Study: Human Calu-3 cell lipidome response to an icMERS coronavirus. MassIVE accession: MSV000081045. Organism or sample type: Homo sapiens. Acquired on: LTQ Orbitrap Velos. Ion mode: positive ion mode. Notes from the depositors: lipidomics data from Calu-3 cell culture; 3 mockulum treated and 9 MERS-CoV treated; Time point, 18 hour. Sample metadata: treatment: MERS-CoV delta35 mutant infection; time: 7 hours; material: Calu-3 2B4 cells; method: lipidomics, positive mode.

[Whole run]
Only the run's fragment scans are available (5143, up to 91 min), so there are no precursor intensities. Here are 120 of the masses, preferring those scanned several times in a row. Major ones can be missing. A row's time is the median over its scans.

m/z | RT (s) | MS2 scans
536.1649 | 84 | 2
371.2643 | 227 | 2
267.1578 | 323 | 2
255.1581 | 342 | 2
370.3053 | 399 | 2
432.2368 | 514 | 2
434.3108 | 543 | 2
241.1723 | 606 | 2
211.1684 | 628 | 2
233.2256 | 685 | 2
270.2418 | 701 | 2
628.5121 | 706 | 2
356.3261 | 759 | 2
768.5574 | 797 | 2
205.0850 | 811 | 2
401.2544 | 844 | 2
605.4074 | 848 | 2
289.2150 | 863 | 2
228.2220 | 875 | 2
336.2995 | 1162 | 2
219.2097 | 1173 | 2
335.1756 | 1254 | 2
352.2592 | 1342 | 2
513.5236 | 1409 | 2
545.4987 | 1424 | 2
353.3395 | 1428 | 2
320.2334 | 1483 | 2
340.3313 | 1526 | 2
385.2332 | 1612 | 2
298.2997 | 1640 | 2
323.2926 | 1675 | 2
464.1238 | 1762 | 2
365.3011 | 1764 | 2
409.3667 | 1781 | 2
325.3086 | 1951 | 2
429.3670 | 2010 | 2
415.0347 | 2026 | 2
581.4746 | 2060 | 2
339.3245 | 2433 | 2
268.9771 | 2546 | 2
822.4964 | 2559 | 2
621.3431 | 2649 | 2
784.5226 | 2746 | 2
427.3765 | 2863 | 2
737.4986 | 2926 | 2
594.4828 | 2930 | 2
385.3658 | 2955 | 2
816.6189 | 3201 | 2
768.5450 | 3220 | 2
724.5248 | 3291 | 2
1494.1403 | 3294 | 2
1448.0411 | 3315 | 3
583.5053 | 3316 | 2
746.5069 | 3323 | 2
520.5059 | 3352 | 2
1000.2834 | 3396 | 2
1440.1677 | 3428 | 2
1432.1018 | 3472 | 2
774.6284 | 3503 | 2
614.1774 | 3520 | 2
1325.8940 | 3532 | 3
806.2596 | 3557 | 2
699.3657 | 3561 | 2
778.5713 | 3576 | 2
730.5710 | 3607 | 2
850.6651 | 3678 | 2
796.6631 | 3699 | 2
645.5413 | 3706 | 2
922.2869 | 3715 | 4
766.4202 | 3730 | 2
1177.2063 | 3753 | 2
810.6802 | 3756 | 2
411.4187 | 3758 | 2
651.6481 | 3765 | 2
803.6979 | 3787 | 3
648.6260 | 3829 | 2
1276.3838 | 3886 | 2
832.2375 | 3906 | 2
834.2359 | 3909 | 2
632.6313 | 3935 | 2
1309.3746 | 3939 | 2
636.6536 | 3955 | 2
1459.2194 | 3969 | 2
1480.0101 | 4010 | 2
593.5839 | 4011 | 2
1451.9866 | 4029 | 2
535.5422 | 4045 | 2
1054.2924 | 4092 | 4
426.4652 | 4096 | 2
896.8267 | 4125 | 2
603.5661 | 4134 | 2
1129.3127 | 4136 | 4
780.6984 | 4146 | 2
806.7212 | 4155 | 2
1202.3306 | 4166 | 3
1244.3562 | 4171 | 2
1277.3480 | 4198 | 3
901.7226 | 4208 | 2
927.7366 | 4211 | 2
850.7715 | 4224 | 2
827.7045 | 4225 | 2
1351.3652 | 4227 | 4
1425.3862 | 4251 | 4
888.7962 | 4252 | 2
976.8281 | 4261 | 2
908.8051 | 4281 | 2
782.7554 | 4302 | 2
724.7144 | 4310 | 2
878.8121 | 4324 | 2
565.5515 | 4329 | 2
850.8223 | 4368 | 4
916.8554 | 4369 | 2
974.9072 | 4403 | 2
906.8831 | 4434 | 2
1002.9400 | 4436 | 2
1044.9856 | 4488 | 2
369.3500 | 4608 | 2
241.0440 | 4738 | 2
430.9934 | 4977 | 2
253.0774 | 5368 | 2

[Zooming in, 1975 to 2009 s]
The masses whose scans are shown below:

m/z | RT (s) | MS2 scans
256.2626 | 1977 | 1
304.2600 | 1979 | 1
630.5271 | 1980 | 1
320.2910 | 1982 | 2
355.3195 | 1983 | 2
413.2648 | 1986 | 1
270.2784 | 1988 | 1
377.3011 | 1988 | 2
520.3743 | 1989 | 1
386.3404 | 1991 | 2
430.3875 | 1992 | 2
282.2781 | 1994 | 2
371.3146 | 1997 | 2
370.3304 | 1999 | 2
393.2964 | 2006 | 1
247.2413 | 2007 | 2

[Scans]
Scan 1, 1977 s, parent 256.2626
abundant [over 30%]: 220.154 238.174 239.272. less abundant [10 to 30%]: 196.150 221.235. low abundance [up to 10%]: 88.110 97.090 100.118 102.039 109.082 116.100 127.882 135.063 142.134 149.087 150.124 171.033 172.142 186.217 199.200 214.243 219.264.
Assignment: Ion formula probably C16H34NO+. This scan alone may not settle the call. Much of the strong signal is not assigned to this ion.

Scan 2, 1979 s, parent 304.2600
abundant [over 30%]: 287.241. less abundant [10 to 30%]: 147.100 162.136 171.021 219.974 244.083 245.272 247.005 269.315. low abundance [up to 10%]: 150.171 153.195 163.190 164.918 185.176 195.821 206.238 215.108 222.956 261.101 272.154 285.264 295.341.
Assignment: Ion formula C18H35NNaO+; adduct and structure open. Another ion of the same compound would help confirm this. Much of the strong signal is not assigned to this ion.

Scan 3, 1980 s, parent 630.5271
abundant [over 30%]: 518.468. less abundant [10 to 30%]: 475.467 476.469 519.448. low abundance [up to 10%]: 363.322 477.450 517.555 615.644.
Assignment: Reads as inorganic or metal-containing ion. This scan alone may not settle the call. (p = 0.78)

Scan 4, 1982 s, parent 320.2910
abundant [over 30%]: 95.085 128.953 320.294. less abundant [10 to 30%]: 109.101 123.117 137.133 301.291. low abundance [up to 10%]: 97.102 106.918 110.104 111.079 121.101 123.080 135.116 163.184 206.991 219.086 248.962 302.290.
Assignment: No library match. No formula scored well. Low-mass fragments fit 109.101 C8H13+, 97.102 C7H13+, 95.085 C7H11+.

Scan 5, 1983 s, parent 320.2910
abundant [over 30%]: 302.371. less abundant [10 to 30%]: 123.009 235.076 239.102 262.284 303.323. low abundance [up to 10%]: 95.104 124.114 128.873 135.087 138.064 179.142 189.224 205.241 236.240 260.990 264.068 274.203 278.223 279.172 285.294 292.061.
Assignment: Ion formula probably C19H39NNaO+. Another ion of the same compound would help confirm this. Much of the strong signal is not assigned to this ion.

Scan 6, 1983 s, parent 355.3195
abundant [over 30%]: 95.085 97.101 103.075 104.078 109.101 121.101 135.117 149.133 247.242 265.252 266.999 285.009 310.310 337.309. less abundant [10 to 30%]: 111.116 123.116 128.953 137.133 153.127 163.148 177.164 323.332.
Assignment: Ion formula C22H43O3+; adduct and structure open. (p = 0.96). Class: Fatty Acyls.
Peak formulas, by exact mass: 95.085: C7H11+ | 97.101: C7H13+ | 103.075: C5H11O2+ | 109.101: C8H13+ | 111.116: C8H15+ | 121.101: C9H13+ | 123.116: C9H15+ | 135.117: C10H15+ | 137.133: C10H17+ | 149.133: C11H17+ | 153.127: C10H17O+ | 163.148: C12H19+ | 177.164: C13H21+ | 265.252: C18H33O+ (loss of C4H10O2) | 337.309: C22H41O2+ (loss of H2O)

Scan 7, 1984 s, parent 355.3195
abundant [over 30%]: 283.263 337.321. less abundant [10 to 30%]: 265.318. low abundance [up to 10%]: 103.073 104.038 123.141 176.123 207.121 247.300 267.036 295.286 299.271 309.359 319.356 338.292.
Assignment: Ion formula C22H43O3+; adduct and structure open. This scan alone may not settle the call. Much of the strong signal is not assigned to this ion.

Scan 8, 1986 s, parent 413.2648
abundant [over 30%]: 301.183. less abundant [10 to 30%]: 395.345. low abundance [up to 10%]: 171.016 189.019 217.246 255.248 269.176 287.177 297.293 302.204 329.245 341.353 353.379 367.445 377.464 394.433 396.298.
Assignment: Ion formula probably C24H38NaO4+.

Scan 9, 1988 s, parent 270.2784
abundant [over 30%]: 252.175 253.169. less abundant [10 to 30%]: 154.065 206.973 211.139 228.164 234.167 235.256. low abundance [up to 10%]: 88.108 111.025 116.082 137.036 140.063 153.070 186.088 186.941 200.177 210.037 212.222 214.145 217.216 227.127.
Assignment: Ion formula probably C17H36NO+. This scan alone may not settle the call. Much of the strong signal is not assigned to this ion.

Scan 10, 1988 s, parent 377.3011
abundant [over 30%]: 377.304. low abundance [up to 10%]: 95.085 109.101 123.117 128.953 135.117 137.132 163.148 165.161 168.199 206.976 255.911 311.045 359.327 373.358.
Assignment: Ion formula probably C20H37N6O+. This scan alone may not settle the call.

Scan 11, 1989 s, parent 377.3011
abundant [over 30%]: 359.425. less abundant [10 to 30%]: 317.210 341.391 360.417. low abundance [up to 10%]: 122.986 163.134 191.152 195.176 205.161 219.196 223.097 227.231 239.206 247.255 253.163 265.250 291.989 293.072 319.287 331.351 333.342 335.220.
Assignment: Ion formula probably C20H37N6O+. This scan alone may not settle the call. Much of the strong signal is not assigned to this ion.

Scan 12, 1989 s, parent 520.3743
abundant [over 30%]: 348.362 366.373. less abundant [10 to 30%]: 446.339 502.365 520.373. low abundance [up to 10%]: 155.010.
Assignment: Probably LPC O-19:2, C27H54NO6P, as [M+H]+. (p = 0.81).
Peak formulas, by exact mass: 155.010: C3H8O5P+ | 348.362: C24H46N+ (loss of C3H9O6P) | 366.373: C24H48NO+ (loss of C3H7O5P) | 446.339: C24H49NO4P+ (loss of C3H6O2) | 502.365: C27H53NO5P+ (loss of H2O) | 520.373: precursor

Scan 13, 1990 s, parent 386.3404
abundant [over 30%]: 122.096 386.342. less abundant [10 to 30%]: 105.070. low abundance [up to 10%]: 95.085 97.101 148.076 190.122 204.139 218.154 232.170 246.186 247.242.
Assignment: A weak lead: FA 18:1 amide of phenethylamine, C26H43NO, [M+H]+. (p = 0.53).
Peak formulas, by exact mass: 105.070: C8H9+ | 122.096: C8H12N+ | 148.076: C9H10NO+ | 204.139: C13H18NO+ (loss of C13H26) | 386.342: precursor

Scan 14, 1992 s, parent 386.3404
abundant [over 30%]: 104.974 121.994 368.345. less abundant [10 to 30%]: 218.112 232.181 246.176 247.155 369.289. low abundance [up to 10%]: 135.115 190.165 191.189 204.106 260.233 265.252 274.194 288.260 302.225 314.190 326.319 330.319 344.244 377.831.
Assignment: Ion formula C26H44NO+; adduct and structure open. This scan alone may not settle the call. Much of the strong signal is not assigned to this ion.

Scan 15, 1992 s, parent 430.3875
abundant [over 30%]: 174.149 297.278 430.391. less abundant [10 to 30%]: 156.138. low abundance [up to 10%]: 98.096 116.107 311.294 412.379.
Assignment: Likely formula C25H51NO4 ([M+H]+, ion C25H52NO4+). (p = 0.98). Class: Fatty Acyls.
Peak formulas, by exact mass: 156.138: C9H18NO+ | 174.149: C9H20NO2+ | 297.278: C19H37O2+ (loss of C6H15NO2) | 311.294: C20H39O2+ (loss of C5H13NO2) | 412.379: C25H50NO3+ (loss of H2O) | 430.391: precursor
Structure candidates for C25H51NO4 [M+H]+, most likely first: CCCCCCCCCCCCCCCC(=O)OC(C)CN(CC(C)O)CC(C)O (in silico), p=17% | other, p=83%

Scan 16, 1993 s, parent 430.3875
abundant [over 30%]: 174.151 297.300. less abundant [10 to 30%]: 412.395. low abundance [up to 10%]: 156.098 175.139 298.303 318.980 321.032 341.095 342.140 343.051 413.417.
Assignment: Ion formula C25H52NO4+; adduct and structure open. This scan alone may not settle the call.

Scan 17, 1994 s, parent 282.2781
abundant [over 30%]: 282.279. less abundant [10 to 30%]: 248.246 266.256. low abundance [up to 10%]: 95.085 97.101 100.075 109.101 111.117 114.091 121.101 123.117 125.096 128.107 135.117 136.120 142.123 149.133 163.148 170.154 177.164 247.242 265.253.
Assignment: Ion formula C18H36NO+; adduct and structure open. (p = 0.99). Class: Fatty Acyls.
Peak formulas, by exact mass: 95.085: C7H11+ (loss of C11H25NO) | 97.101: C7H13+ (loss of C11H23NO) | 100.075: C5H10NO+ (loss of C13H26) | 109.101: C8H13+ (loss of C10H23NO) | 111.117: C8H15+ (loss of C10H21NO) | 114.091: C6H12NO+ (loss of C12H24) | 121.101: C9H13+ | 123.117: C9H15+ (loss of C9H21NO) | 125.096: C8H13O+ (loss of C10H23N) | 128.107: C7H14NO+ (loss of C11H22) | 135.117: C10H15+ | 142.123: C8H16NO+ (loss of C10H20) | 149.133: C11H17+ | 170.154: C10H20NO+ (loss of C8H16) | 247.242: C18H31+ (loss of H2O + NH3) | 265.253: C18H33O+ (loss of NH3) | 282.279: precursor

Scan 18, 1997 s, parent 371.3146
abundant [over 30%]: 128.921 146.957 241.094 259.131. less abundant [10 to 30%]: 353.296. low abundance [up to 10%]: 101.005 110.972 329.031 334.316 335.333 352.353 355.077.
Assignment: Ion formula probably C22H43O4+. This scan alone may not settle the call. Much of the strong signal is not assigned to this ion.

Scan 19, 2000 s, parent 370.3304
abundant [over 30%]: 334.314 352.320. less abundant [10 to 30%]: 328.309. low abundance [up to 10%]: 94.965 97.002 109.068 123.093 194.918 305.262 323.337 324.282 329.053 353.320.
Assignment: Likely formula C22H43NO3 ([M+H]+, ion C22H44NO3+). This scan alone may not settle the call. (p = 0.84).
Peak formulas, by exact mass: 352.320: C22H42NO2+ (loss of H2O)
Structure candidates for C22H43NO3 [M+H]+, most likely first: 2-acetamidoicosanoic acid, CCCCCCCCCCCCCCCCCCC(NC(C)=O)C(=O)O, p=17% | other, p=83%

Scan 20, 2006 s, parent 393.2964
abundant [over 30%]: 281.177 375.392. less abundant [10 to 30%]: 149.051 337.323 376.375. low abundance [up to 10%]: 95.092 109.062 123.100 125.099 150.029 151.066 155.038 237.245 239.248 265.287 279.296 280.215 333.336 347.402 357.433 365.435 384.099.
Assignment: Ion formula probably C22H42NaO4+. Another ion of the same compound would help confirm this.

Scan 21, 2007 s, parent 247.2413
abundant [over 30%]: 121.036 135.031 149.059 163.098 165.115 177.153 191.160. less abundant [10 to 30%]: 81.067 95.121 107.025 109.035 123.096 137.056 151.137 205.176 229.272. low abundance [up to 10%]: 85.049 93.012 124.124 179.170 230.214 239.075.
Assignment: Ion formula C18H31+; adduct and structure open. This scan alone may not settle the call. Much of the strong signal is not assigned to this ion.

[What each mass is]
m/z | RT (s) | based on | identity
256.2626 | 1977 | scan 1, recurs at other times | tentatively C16H34NO+ (the spectrum may be mixed) (perhaps background, or a peak's tail)
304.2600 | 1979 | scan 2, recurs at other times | probably C18H35NNaO+ (the spectrum may be mixed) (perhaps background, or a peak's tail)
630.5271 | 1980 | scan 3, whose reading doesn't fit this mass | unassigned
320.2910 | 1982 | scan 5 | tentatively C19H39NNaO+ (the spectrum may be mixed)
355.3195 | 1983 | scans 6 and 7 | C22H43O3+
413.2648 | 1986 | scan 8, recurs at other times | tentatively C24H38NaO4+ (perhaps background, or a peak's tail)
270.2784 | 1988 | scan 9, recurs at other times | tentatively C17H36NO+ (the spectrum may be mixed) (perhaps background, or a peak's tail)
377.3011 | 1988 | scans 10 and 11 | tentatively C20H37N6O+
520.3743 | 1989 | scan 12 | likely LPC O-19:2, C27H54NO6P [M+H]+
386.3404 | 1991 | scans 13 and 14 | tentatively FA 18:1 amide of phenethylamine, C26H43NO [M+H]+
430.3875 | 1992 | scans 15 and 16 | probably C25H51NO4 [M+H]+
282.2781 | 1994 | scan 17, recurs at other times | C18H36NO+ (perhaps background, or a peak's tail)
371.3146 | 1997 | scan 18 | tentatively C22H43O4+ (the spectrum may be mixed)
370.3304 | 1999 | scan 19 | probably C22H43NO3 [M+H]+
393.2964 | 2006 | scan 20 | tentatively C22H42NaO4+
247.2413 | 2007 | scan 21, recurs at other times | probably C18H31+ (the spectrum may be mixed) (perhaps background, or a peak's tail)